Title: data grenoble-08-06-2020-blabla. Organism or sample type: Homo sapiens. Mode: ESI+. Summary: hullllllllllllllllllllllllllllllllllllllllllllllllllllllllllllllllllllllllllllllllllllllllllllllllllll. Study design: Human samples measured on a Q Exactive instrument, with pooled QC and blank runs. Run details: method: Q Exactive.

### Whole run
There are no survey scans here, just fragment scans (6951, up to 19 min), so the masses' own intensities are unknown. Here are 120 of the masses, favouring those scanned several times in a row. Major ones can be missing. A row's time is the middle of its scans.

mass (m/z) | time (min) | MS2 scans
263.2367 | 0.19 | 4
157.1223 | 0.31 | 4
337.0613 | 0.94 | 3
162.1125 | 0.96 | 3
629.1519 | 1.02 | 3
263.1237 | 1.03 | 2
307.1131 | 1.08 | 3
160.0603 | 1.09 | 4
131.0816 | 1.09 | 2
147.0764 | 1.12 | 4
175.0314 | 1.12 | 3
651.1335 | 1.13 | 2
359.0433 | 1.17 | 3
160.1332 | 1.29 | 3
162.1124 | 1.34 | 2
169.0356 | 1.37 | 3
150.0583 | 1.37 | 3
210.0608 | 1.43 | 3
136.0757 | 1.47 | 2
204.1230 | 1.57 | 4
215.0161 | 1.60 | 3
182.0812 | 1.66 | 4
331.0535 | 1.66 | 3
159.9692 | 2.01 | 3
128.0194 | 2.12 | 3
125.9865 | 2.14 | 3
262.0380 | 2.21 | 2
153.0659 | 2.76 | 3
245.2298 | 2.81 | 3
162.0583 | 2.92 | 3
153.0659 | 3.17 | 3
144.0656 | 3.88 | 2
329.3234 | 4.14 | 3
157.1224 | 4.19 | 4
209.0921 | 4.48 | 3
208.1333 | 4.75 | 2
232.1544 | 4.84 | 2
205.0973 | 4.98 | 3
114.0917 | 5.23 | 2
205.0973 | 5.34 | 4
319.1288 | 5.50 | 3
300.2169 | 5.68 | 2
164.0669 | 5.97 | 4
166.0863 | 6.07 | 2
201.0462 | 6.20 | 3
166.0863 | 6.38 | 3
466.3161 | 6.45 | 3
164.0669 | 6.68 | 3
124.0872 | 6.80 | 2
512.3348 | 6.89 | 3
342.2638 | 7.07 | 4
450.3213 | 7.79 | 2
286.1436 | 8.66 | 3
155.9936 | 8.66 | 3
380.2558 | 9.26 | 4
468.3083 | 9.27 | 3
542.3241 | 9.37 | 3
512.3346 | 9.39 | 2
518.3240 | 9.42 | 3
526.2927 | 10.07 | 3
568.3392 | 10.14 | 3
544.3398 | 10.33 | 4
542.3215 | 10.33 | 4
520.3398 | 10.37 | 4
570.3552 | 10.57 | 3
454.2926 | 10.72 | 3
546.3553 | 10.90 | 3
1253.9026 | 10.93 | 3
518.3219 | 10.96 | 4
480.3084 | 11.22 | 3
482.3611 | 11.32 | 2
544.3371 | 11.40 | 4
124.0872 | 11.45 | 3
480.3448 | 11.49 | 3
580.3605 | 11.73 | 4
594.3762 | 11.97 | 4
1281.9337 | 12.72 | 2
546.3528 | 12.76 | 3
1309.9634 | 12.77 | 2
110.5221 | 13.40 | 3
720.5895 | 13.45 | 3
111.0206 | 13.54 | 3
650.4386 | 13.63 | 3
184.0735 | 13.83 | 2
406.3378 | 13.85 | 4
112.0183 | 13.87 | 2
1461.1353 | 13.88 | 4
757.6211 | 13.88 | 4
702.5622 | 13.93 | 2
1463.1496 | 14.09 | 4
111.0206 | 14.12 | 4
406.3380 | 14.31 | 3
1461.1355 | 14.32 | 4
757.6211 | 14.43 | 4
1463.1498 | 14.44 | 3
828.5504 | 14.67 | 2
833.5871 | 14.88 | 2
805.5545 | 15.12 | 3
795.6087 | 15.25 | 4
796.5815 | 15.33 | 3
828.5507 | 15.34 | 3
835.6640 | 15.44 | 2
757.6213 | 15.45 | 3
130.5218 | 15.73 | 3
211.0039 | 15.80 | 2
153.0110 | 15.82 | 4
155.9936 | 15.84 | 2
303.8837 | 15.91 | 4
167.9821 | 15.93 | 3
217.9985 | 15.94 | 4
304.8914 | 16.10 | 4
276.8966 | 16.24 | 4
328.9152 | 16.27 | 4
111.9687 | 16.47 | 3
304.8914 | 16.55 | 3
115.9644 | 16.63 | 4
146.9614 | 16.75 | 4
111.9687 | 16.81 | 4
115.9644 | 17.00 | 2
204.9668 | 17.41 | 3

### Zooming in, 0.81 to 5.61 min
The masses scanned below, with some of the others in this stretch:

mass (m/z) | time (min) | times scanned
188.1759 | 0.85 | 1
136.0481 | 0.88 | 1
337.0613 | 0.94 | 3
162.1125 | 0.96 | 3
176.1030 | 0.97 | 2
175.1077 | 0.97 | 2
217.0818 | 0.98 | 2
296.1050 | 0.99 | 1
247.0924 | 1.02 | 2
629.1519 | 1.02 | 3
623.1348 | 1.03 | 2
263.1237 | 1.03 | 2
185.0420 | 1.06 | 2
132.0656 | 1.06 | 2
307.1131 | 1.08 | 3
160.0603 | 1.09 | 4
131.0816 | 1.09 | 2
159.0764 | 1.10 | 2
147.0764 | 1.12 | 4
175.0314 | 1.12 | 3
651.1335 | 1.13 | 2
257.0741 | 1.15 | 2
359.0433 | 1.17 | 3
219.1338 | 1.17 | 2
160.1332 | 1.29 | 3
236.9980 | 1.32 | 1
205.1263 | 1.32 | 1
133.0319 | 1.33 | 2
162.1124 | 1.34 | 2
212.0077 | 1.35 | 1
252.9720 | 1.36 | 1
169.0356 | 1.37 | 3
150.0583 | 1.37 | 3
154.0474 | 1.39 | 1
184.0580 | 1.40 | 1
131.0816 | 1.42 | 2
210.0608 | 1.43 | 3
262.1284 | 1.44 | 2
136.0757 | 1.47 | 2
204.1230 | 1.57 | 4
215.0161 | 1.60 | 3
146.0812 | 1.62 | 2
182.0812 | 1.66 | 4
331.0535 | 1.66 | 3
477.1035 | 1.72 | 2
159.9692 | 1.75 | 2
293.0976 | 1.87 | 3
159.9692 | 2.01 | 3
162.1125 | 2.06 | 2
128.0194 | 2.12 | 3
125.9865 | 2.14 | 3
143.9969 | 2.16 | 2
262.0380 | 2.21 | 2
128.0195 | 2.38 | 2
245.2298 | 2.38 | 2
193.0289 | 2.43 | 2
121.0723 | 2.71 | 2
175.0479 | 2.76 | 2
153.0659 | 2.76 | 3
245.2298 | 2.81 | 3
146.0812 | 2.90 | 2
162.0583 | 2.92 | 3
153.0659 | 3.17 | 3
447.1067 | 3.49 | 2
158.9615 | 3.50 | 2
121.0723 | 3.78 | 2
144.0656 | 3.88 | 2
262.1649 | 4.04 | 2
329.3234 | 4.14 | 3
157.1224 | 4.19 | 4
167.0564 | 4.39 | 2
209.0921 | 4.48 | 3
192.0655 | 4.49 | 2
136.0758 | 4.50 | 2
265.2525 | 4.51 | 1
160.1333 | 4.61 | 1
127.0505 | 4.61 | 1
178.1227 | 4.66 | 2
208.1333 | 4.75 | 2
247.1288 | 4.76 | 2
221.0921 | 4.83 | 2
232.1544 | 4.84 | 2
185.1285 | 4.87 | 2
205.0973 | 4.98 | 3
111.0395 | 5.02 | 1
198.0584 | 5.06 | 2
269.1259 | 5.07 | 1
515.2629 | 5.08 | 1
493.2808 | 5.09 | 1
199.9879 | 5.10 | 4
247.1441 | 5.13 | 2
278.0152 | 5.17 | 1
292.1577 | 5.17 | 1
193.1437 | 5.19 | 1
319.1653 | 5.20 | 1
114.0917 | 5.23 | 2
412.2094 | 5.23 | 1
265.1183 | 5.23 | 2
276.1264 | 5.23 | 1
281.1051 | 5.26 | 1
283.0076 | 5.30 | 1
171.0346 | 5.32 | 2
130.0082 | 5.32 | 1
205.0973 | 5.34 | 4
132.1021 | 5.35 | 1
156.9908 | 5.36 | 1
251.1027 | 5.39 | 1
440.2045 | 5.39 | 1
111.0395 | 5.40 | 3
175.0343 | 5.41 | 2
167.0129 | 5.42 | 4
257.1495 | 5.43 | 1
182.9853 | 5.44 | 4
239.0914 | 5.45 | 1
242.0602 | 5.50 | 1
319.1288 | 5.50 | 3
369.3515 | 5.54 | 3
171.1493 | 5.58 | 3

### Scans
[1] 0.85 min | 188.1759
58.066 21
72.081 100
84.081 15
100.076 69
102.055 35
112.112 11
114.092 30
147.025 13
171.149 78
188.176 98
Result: [M+H]+ of C9H21N3O, probably N1-Acetylspermidine, CC(=O)NCCCNCCCCN. Estimated probability 0.86.
Structure candidates for C9H21N3O [M+H]+, most likely first: N1-Acetylspermidine, CC(=O)NCCCNCCCCN: 0.86; none of these: 0.14
Fragment ions: 188.176: C9H22N3O+ (precursor); 171.149: C9H19N2O+ (loss of NH3); 114.092: C6H12NO+ (loss of C3H10N2); 112.112: C7H14N+ (loss of C2H8N2O); 100.076: C5H10NO+ (piece *CCCNC(C)=O); 84.081: C5H10N+ (loss of C4H12N2O); 72.081: C4H10N+ (piece *CCCCN); 58.066: C3H8N+ (loss of C6H14N2O)

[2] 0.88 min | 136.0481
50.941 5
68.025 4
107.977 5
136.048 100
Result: Tentative composition C4H7N3NaO+.

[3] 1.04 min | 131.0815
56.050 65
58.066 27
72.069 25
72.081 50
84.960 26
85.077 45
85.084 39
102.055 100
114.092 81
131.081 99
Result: The ion is C5H11N2O2+. Estimated probability 0.97.
Fragment ions: 131.081: C5H11N2O2+ (precursor); 102.055: C4H8NO2+ (loss of CH3N); 85.077: C4H9N2+ (loss of CH2O2); 72.081: C4H10N+ (loss of CHNO2); 58.066: C3H8N+ (loss of C2H3NO2); 56.050: C3H6N+ (loss of C2H5NO2)

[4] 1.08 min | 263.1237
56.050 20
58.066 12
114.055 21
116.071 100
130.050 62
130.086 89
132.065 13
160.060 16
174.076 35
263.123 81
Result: The ion is C10H19N2O6+. Estimated probability 0.99. Class: Carboxylic acids and derivatives.
Fragment ions: 263.123: C10H19N2O6+ (precursor); 174.076: C7H12NO4+ (loss of C3H7NO2); 160.060: C6H10NO4+ (loss of C4H9NO2); 132.065: C5H10NO3+ (loss of C5H9NO3); 130.086: C6H12NO2+ (loss of C4H7NO4); 130.050: C5H8NO3+ (loss of C5H11NO3); 116.071: C5H10NO2+ (loss of C5H9NO4); 114.055: C5H8NO2+ (loss of C5H11NO4); 58.066: C3H8N+; 56.050: C3H6N+

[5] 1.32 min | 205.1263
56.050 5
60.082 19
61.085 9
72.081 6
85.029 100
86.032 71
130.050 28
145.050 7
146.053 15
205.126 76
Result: The ion is C9H18NO4+. What was isolated is the M+1 isotope of that ion. Estimated probability 0.98.

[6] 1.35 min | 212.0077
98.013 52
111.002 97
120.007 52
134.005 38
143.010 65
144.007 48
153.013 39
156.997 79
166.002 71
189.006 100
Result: Precursor loses CH2O2 to 166.002.

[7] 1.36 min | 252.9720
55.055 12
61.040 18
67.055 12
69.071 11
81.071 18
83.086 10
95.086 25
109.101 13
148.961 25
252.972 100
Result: No annotation.

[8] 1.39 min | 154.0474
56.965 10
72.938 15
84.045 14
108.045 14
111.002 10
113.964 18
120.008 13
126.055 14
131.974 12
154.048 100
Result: The ion is C5H9NNaO3+. Another ion of the same compound would help confirm this.

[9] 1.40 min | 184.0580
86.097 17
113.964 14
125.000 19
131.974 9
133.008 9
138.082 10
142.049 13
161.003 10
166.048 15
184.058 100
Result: Tentative composition C6H11NNaO4+. A better scan would help confirm this.

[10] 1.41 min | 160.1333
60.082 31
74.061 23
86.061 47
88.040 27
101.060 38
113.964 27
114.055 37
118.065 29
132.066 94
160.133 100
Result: The ion is C8H18NO2+. Estimated probability 0.97.
Fragment ions: 160.133: C8H18NO2+ (precursor); 101.060: C5H9O2+ (loss of C3H9N); 88.040: C3H6NO2+ (loss of C5H12); 86.061: C4H8NO+ (loss of C4H10O); 74.061: C3H8NO+ (loss of C5H10O); 60.082: C3H10N+ (loss of C5H8O2)

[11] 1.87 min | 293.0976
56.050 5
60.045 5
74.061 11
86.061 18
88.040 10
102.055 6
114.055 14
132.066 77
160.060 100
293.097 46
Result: [M+H]+, C10H16N2O8, O=C(O)CN(CCN(CC(=O)O)CC(=O)O)CC(=O)O, EDTA [level 2].
Fragment ions: 293.097: C10H17N2O8+ (precursor); 160.060: C6H10NO4+ (piece *CCN(CC(=O)O)CC(=O)O); 132.066: C5H10NO3+ (loss of C5H7NO5); 114.055: C5H8NO2+ (loss of C5H9NO6); 102.055: C4H8NO2+ (loss of C6H9NO6); 88.040: C3H6NO2+; 86.061: C4H8NO+; 74.061: C3H8NO+; 60.045: C2H6NO+; 56.050: C3H6N+

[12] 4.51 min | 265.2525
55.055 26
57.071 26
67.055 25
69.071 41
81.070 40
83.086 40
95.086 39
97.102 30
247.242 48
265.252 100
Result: The ion is C18H33O+. Estimated probability 1.00.
Fragment ions: 265.252: C18H33O+ (precursor); 97.102: C7H13+ (loss of C11H20O); 95.086: C7H11+ (loss of C11H22O); 83.086: C6H11+ (loss of C12H22O); 81.070: C6H9+ (loss of C12H24O); 69.071: C5H9+ (loss of C13H24O); 67.055: C5H7+ (loss of C13H26O); 57.071: C4H9+; 55.055: C4H7+

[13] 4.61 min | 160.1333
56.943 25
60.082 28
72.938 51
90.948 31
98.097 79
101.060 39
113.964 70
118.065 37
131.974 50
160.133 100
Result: Tentative composition C8H18NO2+.

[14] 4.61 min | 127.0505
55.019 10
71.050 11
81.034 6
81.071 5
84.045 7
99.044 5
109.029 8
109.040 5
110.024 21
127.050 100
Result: [M+H]+ of C5H6N2O2, probably Thymine, Cc1cnc(O)nc1O. Estimated probability 0.88. Class: Diazines.
Structure candidates for C5H6N2O2 [M+H]+, most likely first: Thymine, Cc1cnc(O)nc1O: 0.88; none of these: 0.12
Fragment ions: 127.050: C5H7N2O2+ (precursor); 110.024: C5H4NO2+ (loss of NH3); 109.040: C5H5N2O+ (loss of H2O); 84.045: C4H6NO+ (loss of HNCO); 71.050: C4H7O+ (loss of CN2O); 55.019: C3H3O+ (loss of C2H4N2O)

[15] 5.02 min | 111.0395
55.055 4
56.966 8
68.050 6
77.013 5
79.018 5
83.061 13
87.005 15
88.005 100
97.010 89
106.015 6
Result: Not annotated.

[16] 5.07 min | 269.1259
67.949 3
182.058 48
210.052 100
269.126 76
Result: Tentatively Hypaphorine, C[N+](C)(C)C(Cc1c[nH]c2ccccc12)C(=O)O (C14H18N2O2, [M+Na]+). Estimated probability 0.51.
Structure candidates, most likely first: Hypaphorine, C[N+](C)(C)C(Cc1c[nH]c2ccccc12)C(=O)O as [M+Na]+: 0.51; 3-(1H-indol-3-yl)-2-(propylamino)propanoic acid, CCCNC(Cc1c[nH]c2ccccc12)C(=O)O as [M+Na]+: 0.16; 3-(1H-indol-3-yl)-2-(propan-2-ylamino)propanoic acid, CC(C)NC(Cc1c[nH]c2ccccc12)C(=O)O as [M+Na]+: 0.04; none of these: 0.29
Fragment ions: 269.126: C14H18N2NaO2+ (precursor); 210.052: C11H9NNaO2+ (loss of C3H9N); 182.058: C10H9NNaO+ (loss of C4H9NO)

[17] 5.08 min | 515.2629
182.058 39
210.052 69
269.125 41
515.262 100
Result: Appears at about the same time as scan 16, and the two masses fit one molecule, C14H18N2O2, as [M+Na]+ there and [2M+Na]+ here. So this ion is probably C28H36N4NaO4+.
Fragment ions: 515.262: C28H36N4NaO4+ (precursor); 269.125: C11H17N4O4+

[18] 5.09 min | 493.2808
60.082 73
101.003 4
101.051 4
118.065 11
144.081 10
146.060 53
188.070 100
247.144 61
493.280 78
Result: Elutes with scan 16, and together they fit one molecule, C14H18N2O2, as [M+Na]+ there and [2M+H]+ here. Going by this scan only: The ion at 247.144 would be the monomer if this is a proton-bound dimer. By mass alone: 144.081 C10H10N+, 118.065 C8H8N+.

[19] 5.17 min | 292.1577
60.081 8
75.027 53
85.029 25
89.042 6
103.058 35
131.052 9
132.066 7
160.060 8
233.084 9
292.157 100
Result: Tentative composition C13H26NO4S+. Estimated probability 0.76.
Fragment ions: 292.157: C13H26NO4S+ (precursor); 233.084: C10H17O4S+ (loss of C3H9N); 160.060: C6H10NO4+ (loss of C7H16S); 132.066: C5H10NO3+ (loss of C8H16OS); 103.058: C5H11S+ (loss of C8H15NO4); 89.042: C4H9S+; 85.029: C4H5O2+; 75.027: C3H7S+; 60.081: C3H10N+

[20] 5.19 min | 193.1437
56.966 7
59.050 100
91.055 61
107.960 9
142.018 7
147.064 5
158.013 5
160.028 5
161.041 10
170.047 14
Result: C9H21O4+; most likely C9H20O4 as [M+H]+. No structure assigned. A better scan would help confirm this. Estimated probability 0.91.
Structure candidates for C9H20O4 [M+H]+, most likely first: 2-[2-(2-hydroxypropoxy)propoxy]propan-1-ol, CC(O)COC(C)COC(C)CO: 0.30; 3-[3-(3-hydroxypropoxy)propoxy]propan-1-ol, OCCCOCCCOCCCO: 0.06; none of these: 0.64
Fragment ions: 91.055: C7H7+; 59.050: C3H7O+ (loss of C6H14O3)

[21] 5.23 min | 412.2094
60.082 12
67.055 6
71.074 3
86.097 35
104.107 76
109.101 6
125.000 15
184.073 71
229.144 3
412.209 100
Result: A weak lead: LPC 9:1;O, C17H34NO8P, [M+H]+. Estimated probability 0.76.
Fragment ions: 412.209: C17H35NO8P+ (precursor); 229.144: C12H21O4+ (loss of C5H14NO4P); 184.073: C5H15NO4P+; 125.000: C2H6O4P+; 109.101: C8H13+; 104.107: C5H14NO+; 86.097: C5H12N+; 67.055: C5H7+; 60.082: C3H10N+

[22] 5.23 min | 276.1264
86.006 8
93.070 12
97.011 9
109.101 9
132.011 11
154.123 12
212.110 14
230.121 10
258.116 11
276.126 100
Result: The ion is C12H22NO4S+. Estimated probability 1.00.
Fragment ions: 276.126: C12H22NO4S+ (precursor); 230.121: C11H20NO2S+ (loss of CH2O2); 154.123: C9H16NO+ (loss of C3H6O3S); 132.011: C4H6NO2S+ (loss of C8H16O2); 109.101: C8H13+ (loss of C4H9NO4S); 97.011: C5H5S+ (loss of C7H17NO4); 93.070: C7H9+ (loss of C5H13NO4S); 86.006: C3H4NS+ (loss of C9H18O4)

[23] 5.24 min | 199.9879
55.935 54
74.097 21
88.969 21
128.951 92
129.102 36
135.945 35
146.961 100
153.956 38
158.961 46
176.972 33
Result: Reads as inorganic or metal-containing ion. Estimated probability 0.80.

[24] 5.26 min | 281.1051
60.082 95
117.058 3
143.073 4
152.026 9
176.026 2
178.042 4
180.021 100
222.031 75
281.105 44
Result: C14H18ClN2O2+; most likely C14H18ClN2O2 as [M]+. No structure assigned. Estimated probability 0.84.
Structure candidates for C14H18ClN2O2 [M]+, most likely first: C[N+](C)(C)C(Cc1c[nH]c2ccc(Cl)cc12)C(=O)O (in silico): 0.07; C[N+](C)(C)C(Cc1c[nH]c2c(Cl)cccc12)C(=O)O (in silico): 0.05; none of these: 0.88
Fragment ions: 281.105: C14H18ClN2O2+ (precursor); 180.021: C9H7ClNO+ (loss of C5H11NO); 152.026: C8H7ClN+ (loss of C6H11NO2); 60.082: C3H10N+

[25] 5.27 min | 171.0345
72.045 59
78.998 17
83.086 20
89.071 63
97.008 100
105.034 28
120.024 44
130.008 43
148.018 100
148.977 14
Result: Unknown.

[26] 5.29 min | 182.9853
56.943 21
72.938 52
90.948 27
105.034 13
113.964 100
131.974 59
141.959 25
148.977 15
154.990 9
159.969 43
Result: Reads as inorganic or metal-containing ion. A better scan would help confirm this. Estimated probability 0.78.

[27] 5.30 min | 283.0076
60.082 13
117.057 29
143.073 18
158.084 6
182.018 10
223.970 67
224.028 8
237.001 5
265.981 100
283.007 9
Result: The ion is C11H12BrN2O2+.

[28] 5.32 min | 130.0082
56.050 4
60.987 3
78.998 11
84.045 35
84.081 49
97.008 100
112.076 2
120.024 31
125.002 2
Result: Probably not a sample metabolite as such: aluminium adduct ion, AlC3H5NO3+. Estimated probability 0.52.

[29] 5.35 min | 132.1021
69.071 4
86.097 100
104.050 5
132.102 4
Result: Tentatively Isoleucine, CCC(C)C(N)C(=O)O or a related isomer (C6H13NO2, [M+H]+). Estimated probability 0.53.
Fragment ions: 132.102: C6H14NO2+ (precursor); 86.097: C5H12N+ (loss of CH2O2)

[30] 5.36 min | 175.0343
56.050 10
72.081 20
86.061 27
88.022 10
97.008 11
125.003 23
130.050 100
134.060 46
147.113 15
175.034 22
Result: Unassigned.

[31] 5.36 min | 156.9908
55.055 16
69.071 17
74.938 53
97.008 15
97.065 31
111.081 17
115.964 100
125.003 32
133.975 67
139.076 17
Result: Reads as inorganic or metal-containing ion. Estimated probability 0.80.

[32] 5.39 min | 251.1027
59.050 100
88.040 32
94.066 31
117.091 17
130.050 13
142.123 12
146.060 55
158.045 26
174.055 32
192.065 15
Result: [M+H]+ of C12H14N2O4, probably 2-acetamido-4-(2-aminophenyl)-4-oxobutanoic acid, CC(=O)NC(CC(=O)c1ccccc1N)C(=O)O. Estimated probability 0.70.
Structure candidates for C12H14N2O4 [M+H]+, most likely first: 2-acetamido-4-(2-aminophenyl)-4-oxobutanoic acid, CC(=O)NC(CC(=O)c1ccccc1N)C(=O)O: 0.70; none of these: 0.30
Fragment ions: 174.055: C10H8NO2+ (loss of C2H7NO2); 158.045: C6H8NO4+ (piece *C(=O)CC(NC(C)=O)C(=O)O); 146.060: C9H8NO+ (loss of C3H7NO3); 130.050: C5H8NO3+ (piece *CC(NC(C)=O)C(=O)O); 94.066: C6H8N+ (piece *c1ccccc1N); 88.040: C3H6NO2+ (loss of C9H9NO2); 59.050: C3H7O+ (loss of C9H8N2O3)

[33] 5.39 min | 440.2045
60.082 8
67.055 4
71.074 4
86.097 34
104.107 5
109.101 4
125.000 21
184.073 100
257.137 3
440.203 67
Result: Tentative formulas, best first: C23H31NNaO6+, score 0.31. By mass alone: 86.097 C5H12N+.

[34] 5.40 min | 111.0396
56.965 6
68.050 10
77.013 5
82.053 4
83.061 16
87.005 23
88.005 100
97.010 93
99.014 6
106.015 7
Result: No annotation.

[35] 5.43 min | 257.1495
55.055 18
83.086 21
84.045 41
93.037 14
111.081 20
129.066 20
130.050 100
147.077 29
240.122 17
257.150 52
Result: C12H21N2O4+; most likely C12H20N2O4 as [M+H]+. No structure assigned. Estimated probability 0.72. Class: Carboxylic acids and derivatives.
Structure candidates for C12H20N2O4 [M+H]+, most likely first: N(2)-[(2E)-3-methylhex-2-enoyl]-glutamine, CCCC(C)=CC(=O)NC(CCC(N)=O)C(=O)O: 0.17; 5-amino-2-(hept-2-enoylamino)-5-oxopentanoic acid, CCCCC=CC(=O)NC(CCC(N)=O)C(=O)O (in silico): 0.06; none of these: 0.77
Fragment ions: 257.150: C12H21N2O4+ (precursor); 147.077: C5H11N2O3+ (loss of C7H10O); 130.050: C5H8NO3+ (loss of C7H13NO); 129.066: C5H9N2O2+ (loss of C7H12O2); 111.081: C7H11O+ (loss of C5H10N2O3); 84.045: C4H6NO+ (loss of C8H15NO3); 83.086: C6H11+ (loss of C6H10N2O4); 55.055: C4H7+

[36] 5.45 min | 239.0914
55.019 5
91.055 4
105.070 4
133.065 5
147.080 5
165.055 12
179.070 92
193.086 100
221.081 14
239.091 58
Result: C12H15O5+; most likely C12H14O5 as [M+H]+. No structure assigned. Estimated probability 0.80.
Structure candidates for C12H14O5 [M+H]+, most likely first: 3-carboxy-4-methyl-5-propylene-2-furanpropanoic acid, CC=Cc1oc(CCC(=O)O)c(C(=O)O)c1C: 0.40; 3,4-dimethyl-5-carboxyethyl-2-furanacrylic acid, Cc1c(C=CC(=O)O)oc(CCC(=O)O)c1C: 0.05; none of these: 0.55
Fragment ions: 239.091: C12H15O5+ (precursor); 193.086: C11H13O3+ (loss of CH2O2); 179.070: C10H11O3+ (loss of C2H4O2); 165.055: C9H9O3+ (loss of C3H6O2); 147.080: C10H11O+ (loss of C2H4O4); 133.065: C9H9O+ (loss of C3H6O4); 105.070: C8H9+ (loss of C4H6O5); 91.055: C7H7+ (loss of C5H8O5); 55.019: C3H3O+ (loss of C9H12O4)

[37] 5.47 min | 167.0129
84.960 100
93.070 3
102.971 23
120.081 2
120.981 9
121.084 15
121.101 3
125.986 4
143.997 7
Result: Reads as inorganic or metal-containing ion. Estimated probability 0.80.

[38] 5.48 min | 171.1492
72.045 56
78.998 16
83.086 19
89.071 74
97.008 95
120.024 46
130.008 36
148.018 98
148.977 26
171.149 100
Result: C9H19N2O+; most likely C9H18N2O as [M+H]+. No structure assigned. Much of the strong signal is not assigned to this ion.

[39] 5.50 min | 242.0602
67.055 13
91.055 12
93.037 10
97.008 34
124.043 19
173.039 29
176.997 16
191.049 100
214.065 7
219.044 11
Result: By mass alone: 91.055 C7H7+, 67.055 C5H7+.

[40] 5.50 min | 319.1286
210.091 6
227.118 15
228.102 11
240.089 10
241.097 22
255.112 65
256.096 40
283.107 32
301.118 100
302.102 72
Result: The ion is C16H19N2O5+.

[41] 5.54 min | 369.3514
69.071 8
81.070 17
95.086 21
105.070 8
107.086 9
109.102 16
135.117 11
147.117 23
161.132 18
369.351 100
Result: By mass alone: 135.117 C10H15+, 109.102 C8H13+, 107.086 C8H11+, 105.070 C8H9+, 95.086 C7H11+, 81.070 C6H9+, 69.071 C5H9+.

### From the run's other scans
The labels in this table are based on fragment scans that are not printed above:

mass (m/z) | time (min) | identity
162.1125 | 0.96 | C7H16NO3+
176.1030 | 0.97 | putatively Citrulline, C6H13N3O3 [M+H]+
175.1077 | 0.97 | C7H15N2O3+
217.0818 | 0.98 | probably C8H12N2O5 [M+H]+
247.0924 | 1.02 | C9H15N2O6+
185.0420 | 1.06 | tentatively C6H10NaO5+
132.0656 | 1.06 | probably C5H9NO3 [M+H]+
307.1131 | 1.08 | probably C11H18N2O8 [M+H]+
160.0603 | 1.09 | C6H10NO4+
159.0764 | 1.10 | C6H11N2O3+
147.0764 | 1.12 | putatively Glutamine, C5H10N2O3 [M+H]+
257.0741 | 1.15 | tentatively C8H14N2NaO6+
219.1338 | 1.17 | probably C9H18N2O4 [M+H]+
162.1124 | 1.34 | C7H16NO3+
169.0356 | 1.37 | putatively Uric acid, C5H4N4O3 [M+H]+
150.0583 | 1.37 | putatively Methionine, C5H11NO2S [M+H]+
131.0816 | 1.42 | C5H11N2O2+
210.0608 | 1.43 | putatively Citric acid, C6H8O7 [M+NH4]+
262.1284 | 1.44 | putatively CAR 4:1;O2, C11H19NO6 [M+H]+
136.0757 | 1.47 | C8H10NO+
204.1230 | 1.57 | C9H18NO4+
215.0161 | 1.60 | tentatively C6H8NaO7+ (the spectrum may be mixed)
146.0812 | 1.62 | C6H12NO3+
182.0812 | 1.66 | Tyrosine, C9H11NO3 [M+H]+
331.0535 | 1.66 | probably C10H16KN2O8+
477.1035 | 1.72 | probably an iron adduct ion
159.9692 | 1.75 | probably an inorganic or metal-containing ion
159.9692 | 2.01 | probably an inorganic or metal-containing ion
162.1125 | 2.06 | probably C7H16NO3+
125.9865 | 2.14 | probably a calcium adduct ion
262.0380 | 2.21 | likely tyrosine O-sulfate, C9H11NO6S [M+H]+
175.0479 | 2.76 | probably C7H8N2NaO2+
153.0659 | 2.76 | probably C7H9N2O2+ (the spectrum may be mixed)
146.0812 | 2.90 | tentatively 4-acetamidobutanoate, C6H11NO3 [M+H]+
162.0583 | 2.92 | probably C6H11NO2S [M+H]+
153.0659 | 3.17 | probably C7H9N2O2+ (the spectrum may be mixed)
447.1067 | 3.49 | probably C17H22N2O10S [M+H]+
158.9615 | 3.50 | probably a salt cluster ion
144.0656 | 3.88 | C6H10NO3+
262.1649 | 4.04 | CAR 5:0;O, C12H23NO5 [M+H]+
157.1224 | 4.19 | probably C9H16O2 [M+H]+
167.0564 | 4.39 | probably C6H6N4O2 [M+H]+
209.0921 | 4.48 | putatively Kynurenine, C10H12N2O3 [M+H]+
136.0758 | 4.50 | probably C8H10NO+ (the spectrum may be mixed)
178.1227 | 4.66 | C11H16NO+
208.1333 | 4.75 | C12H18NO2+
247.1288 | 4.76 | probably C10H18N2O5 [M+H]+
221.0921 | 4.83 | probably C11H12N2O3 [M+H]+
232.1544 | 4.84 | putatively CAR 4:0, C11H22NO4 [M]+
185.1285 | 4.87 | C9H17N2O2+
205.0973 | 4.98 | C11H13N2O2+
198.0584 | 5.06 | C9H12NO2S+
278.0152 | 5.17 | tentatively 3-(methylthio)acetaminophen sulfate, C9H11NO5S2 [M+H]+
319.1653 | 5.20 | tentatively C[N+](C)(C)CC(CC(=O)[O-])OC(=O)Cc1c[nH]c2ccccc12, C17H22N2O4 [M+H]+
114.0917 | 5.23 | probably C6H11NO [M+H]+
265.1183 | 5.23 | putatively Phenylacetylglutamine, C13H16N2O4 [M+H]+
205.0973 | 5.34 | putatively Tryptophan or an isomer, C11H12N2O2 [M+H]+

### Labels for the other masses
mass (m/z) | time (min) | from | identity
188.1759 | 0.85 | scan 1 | likely N1-Acetylspermidine, C9H21N3O [M+H]+
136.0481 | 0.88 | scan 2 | tentatively C4H7N3NaO+
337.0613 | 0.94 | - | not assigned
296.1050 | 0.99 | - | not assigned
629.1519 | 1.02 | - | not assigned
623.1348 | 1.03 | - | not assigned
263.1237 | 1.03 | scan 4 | C10H19N2O6+
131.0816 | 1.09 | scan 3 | C5H11N2O2+
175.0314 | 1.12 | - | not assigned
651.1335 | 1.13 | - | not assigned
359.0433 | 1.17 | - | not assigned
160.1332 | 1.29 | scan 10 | C8H18NO2+
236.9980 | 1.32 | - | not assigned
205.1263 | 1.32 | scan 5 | perhaps an isotope peak of C9H18NO4+
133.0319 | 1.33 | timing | probably [M+H-NH3]+ of the molecule that gives 150.0583 (putatively Methionine)
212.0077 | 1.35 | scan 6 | not assigned
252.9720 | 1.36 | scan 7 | not assigned
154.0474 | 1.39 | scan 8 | probably C5H9NNaO3+
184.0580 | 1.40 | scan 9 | tentatively C6H11NNaO4+
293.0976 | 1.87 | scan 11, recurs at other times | putatively EDTA, C10H16N2O8 [M+H]+, usually a lab contaminant (perhaps background, or a peak's tail)
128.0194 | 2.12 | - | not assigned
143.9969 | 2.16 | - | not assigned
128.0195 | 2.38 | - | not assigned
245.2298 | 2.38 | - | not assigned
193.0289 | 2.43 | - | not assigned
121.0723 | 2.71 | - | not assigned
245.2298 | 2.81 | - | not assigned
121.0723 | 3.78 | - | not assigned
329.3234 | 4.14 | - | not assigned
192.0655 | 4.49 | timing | probably [M+H-NH3]+ of the molecule that gives 209.0921 (putatively Kynurenine)
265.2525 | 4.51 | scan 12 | C18H33O+
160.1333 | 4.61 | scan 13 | tentatively C8H18NO2+
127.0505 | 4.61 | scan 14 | likely Thymine, C5H6N2O2 [M+H]+
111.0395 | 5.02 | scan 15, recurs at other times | not assigned (perhaps background, or a peak's tail)
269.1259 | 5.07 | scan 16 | tentatively Hypaphorine, C14H18N2O2 [M+Na]+
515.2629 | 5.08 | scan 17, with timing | probably [2M+Na]+ of the molecule that gives 269.1259 (tentatively Hypaphorine)
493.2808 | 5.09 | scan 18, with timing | probably [2M+H]+ of the molecule that gives 269.1259 (tentatively Hypaphorine)
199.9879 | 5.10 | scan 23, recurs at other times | probably an inorganic or metal-containing ion (perhaps background, or a peak's tail)
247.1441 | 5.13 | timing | probably [M+H]+ of the molecule that gives 269.1259 (tentatively Hypaphorine)
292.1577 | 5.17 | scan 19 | tentatively C13H26NO4S+
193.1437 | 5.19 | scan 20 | probably C9H20O4 [M+H]+
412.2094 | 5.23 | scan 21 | tentatively LPC 9:1;O, C17H34NO8P [M+H]+
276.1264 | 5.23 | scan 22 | C12H22NO4S+
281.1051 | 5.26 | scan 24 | probably C14H18ClN2O2 [M]+
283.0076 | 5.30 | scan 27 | probably C11H12BrN2O2+
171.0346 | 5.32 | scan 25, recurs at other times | not assigned (perhaps background, or a peak's tail)
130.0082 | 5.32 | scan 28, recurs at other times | probably an aluminium adduct ion (perhaps background, or a peak's tail)
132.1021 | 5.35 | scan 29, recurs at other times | tentatively Isoleucine or an isomer, C6H13NO2 [M+H]+ (perhaps background, or a peak's tail)
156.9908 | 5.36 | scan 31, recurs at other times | probably an inorganic or metal-containing ion (perhaps background, or a peak's tail)
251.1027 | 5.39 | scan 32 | likely 2-acetamido-4-(2-aminophenyl)-4-oxobutanoic acid, C12H14N2O4 [M+H]+
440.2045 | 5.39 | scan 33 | not assigned
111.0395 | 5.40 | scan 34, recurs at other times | not assigned (perhaps background, or a peak's tail)
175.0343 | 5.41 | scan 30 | not assigned
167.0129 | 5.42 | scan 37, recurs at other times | probably an inorganic or metal-containing ion (perhaps background, or a peak's tail)
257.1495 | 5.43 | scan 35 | probably C12H20N2O4 [M+H]+
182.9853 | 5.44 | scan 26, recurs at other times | probably an inorganic or metal-containing ion (perhaps background, or a peak's tail)
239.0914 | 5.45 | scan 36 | probably C12H14O5 [M+H]+
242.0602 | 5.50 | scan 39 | not assigned
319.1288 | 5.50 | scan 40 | probably C16H19N2O5+
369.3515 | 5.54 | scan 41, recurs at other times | not assigned (perhaps background, or a peak's tail)
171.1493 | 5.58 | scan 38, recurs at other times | probably C9H18N2O [M+H]+ (the spectrum may be mixed) (perhaps background, or a peak's tail)

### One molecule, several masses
- At 1.37 min, 2 masses probably come from one molecule, putatively Methionine (C5H11NO2S): 150.0583 [M+H]+ and 133.0319 [M+H-NH3]+.
- At 4.48 min, 2 masses probably come from one molecule, putatively Kynurenine (C10H12N2O3): 209.0921 [M+H]+ and 192.0655 [M+H-NH3]+.
- At 5.07 min, 4 masses probably come from one molecule, tentatively Hypaphorine (C14H18N2O2): 269.1259 [M+Na]+, 247.1441 [M+H]+, 493.2808 [2M+H]+ and 515.2629 [2M+Na]+.